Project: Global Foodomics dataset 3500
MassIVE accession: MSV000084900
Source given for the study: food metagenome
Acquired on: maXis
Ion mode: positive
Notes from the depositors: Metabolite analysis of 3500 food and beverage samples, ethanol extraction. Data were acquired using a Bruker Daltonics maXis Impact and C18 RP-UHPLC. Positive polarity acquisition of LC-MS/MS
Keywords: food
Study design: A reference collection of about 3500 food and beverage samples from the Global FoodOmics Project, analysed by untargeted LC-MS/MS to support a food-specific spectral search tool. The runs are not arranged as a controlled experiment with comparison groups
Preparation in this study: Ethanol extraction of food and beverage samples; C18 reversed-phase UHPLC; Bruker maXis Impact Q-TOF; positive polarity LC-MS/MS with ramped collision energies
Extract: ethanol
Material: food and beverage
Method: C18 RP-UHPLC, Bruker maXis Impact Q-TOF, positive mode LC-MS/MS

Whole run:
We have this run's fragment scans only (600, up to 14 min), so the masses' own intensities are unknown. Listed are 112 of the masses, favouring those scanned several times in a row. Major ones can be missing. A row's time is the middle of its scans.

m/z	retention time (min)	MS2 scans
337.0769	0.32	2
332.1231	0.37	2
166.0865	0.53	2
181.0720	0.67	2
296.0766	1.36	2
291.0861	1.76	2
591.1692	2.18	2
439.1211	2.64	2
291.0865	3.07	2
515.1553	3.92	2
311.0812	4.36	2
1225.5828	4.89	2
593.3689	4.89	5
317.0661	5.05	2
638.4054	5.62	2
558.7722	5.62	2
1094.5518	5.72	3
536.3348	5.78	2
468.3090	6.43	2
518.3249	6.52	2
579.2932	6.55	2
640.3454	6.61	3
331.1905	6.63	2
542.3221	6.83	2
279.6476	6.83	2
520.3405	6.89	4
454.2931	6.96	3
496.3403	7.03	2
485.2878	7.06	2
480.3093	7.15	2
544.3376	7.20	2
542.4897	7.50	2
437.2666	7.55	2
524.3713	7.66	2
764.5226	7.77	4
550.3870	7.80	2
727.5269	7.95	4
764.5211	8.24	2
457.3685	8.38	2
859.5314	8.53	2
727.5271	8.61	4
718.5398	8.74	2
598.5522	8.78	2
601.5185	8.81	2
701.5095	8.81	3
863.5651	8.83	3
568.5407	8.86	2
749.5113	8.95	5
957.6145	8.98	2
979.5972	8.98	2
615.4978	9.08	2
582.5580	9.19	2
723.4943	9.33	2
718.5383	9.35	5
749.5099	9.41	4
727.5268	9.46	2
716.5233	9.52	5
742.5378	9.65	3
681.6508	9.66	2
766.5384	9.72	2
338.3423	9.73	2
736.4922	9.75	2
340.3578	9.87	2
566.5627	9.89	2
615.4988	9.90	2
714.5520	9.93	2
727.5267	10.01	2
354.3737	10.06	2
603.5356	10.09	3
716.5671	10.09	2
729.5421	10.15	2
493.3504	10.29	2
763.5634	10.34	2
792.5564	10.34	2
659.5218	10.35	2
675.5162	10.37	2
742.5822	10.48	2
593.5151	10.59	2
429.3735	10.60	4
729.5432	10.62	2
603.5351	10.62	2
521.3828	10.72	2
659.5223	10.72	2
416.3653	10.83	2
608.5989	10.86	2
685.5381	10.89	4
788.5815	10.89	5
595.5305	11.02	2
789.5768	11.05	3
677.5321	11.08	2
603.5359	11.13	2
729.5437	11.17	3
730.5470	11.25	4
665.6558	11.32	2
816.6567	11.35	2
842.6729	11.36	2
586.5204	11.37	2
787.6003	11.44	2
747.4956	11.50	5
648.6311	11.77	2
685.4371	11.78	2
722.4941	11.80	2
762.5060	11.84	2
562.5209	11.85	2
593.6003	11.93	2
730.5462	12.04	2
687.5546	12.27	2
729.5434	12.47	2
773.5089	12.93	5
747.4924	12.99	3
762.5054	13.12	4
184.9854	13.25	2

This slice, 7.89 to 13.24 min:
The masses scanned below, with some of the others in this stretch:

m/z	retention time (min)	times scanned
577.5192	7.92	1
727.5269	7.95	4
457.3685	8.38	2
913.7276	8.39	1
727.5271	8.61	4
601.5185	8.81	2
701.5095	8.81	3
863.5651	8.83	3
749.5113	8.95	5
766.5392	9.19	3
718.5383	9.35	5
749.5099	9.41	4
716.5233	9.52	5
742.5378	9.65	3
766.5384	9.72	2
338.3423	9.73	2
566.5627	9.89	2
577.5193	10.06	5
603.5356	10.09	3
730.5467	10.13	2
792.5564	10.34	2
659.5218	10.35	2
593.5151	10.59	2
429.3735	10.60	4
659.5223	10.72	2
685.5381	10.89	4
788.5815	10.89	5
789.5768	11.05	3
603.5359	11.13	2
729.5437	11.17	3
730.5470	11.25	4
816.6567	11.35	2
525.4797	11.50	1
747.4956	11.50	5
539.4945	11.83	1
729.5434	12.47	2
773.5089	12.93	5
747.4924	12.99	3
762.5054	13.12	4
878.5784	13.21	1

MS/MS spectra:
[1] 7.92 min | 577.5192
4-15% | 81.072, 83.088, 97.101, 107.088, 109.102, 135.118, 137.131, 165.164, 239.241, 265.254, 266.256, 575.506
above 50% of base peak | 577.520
Ion formula C37H69O4+; adduct and structure open.

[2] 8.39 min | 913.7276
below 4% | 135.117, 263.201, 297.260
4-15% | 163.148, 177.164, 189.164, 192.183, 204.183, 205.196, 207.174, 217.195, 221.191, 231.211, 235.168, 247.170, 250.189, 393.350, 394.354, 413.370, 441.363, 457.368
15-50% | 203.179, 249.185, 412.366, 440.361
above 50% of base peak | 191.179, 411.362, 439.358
Ion formula C60H97O6+; adduct and structure open.

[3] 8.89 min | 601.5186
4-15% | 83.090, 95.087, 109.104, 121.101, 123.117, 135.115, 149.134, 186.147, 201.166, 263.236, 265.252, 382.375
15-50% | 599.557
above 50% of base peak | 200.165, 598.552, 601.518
By mass alone: 123.117 C9H15+, 121.101 C9H13+. No confident formula. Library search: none.

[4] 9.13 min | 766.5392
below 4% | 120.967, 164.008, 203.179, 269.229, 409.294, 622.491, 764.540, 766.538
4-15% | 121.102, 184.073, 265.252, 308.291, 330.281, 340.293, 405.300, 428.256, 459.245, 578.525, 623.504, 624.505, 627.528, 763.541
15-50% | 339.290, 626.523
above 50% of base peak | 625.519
Ion formula C43H77NO8P+; adduct and structure open.

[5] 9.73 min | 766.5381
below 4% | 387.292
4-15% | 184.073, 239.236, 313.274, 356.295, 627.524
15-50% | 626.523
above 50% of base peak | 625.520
Lipid: PE 38:5 (C43H76NO8P, [M+H]+). Sum composition; the individual chains are not resolved.

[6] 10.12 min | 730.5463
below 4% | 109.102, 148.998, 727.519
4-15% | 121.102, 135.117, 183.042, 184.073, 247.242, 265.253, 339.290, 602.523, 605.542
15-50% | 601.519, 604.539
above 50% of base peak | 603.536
Tentatively CCCCCC=CCC=CCCCCCCCC(=O)OC(COC(=O)CCCCCCCCCCCCCCCCC)COP(=O)(O)OCC or a related isomer (C41H77O8P, [M+H]+). What was isolated is the M+1 isotope of that ion.

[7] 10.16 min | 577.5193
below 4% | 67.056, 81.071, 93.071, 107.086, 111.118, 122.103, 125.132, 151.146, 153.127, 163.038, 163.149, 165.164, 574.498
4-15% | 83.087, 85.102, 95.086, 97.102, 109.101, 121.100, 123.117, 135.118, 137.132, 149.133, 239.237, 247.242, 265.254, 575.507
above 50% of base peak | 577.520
Ion formula C37H69O4+; adduct and structure open. Likely class: Glycerolipids.

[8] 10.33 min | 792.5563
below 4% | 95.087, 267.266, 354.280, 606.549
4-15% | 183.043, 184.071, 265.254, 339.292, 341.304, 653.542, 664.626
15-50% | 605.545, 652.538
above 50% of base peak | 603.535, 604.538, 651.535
Lipid: PE 40:6 (C45H78NO8P, [M+H]+). Sum composition; the individual chains are not resolved.

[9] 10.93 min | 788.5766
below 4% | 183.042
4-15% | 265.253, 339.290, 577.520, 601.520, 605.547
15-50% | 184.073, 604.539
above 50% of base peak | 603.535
C43H83NO9P+; most likely C43H82NO9P as [M+H]+. No structure assigned.
Possible structures for C43H82NO9P [M+H]+ (probability): CCCCCCCCC=CCCCCCCCC(=O)OCC(COP(=O)(O)OCCNCCO)OC(=O)CCCCCCCC=CCCCCCCCC (in silico), p=0.15 | not listed, p=0.85

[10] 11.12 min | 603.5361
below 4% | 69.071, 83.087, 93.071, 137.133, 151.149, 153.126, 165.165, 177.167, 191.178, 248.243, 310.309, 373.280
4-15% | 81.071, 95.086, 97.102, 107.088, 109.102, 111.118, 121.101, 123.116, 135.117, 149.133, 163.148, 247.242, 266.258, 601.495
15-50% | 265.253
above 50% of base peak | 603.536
Ion formula C39H71O4+; adduct and structure open.

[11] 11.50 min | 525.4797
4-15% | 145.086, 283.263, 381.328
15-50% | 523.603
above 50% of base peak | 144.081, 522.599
Tentatively N-Pentacosanoyltryptamine, CCCCCCCCCCCCCCCCCCCCCCCCC(=O)NCCc1c[nH]c2ccccc12 or a related isomer (C35H60N2O, [M+H]+). Likely class: Indoles and derivatives.

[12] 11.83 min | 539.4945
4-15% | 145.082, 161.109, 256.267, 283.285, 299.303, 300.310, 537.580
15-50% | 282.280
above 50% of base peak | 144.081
Tentatively N-Cerotoyltryptamine, CCCCCCCCCCCCCCCCCCCCCCCCCC(=O)NCCc1c[nH]c2ccccc12 or a related isomer (C36H62N2O, [M+H]+). Likely class: Indoles and derivatives.

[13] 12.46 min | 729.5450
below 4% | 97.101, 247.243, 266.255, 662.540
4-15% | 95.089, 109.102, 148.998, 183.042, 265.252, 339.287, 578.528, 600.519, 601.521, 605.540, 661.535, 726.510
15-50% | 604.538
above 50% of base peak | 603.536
Tentatively CCCCCCCCC=CCCCCCCCC(=O)OCC(COP(=O)(O)OCC)OC(=O)CCCCCCCC=CCCCCCCCC or a related isomer (C41H77O8P, [M+H]+). Likely class: Glycerophospholipids.

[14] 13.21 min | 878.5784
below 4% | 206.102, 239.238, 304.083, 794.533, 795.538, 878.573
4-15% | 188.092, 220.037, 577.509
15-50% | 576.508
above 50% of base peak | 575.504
C45H85NO13P+; most likely C45H84NO13P as [M+H]+. No structure assigned. Likely class: Glycerophospholipids.

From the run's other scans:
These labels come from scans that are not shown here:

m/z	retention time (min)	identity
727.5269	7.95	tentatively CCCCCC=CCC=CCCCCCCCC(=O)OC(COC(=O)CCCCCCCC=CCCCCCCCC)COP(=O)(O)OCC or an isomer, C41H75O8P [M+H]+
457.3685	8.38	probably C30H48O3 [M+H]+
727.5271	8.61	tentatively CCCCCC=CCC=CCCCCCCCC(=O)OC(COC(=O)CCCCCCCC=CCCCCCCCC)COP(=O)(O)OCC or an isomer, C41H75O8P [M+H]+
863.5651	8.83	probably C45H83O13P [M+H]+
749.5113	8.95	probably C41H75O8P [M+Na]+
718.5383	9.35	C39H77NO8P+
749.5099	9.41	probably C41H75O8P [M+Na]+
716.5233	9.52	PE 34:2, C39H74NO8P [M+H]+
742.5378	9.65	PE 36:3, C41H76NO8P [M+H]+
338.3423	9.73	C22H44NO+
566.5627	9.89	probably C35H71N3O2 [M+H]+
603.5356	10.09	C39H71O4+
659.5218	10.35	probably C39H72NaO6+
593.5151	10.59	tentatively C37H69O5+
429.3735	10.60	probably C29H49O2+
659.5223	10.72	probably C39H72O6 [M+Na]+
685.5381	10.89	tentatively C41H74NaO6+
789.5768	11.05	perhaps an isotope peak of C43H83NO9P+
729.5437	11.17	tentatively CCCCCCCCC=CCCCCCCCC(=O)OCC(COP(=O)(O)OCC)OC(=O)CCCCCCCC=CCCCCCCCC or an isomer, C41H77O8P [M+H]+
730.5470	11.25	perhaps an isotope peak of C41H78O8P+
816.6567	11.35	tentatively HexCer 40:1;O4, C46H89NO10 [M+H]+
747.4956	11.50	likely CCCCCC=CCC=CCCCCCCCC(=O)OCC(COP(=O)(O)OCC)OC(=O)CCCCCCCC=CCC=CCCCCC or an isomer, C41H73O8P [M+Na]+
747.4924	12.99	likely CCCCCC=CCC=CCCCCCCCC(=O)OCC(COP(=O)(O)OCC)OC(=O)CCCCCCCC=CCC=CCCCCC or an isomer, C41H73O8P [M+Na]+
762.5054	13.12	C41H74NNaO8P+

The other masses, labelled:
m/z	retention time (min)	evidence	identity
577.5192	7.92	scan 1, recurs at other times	C37H69O4+ (perhaps background, or a peak's tail)
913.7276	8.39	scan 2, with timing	probably [2M+H]+ of the molecule that gives 457.3685 (C30H48O3)
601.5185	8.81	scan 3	unknown
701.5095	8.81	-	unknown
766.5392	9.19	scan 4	C43H77NO8P+
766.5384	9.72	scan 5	PE 38:5, C43H76NO8P [M+H]+
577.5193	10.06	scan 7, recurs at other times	C37H69O4+ (perhaps background, or a peak's tail)
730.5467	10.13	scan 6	perhaps an isotope peak of C41H78O8P+
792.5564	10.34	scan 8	PE 40:6, C45H78NO8P [M+H]+
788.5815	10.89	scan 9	probably C43H82NO9P [M+H]+
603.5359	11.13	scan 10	C39H71O4+
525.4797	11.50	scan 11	tentatively N-Pentacosanoyltryptamine or an isomer, C35H60N2O [M+H]+
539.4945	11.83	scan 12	tentatively N-Cerotoyltryptamine or an isomer, C36H62N2O [M+H]+
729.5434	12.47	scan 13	tentatively CCCCCCCCC=CCCCCCCCC(=O)OCC(COP(=O)(O)OCC)OC(=O)CCCCCCCC=CCCCCCCCC or an isomer, C41H77O8P [M+H]+
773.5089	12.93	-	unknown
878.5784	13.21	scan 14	probably C45H84NO13P [M+H]+

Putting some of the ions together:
- At 8.38 min, 2 masses probably come from one molecule, C30H48O3: 457.3685 [M+H]+ and 913.7276 [2M+H]+.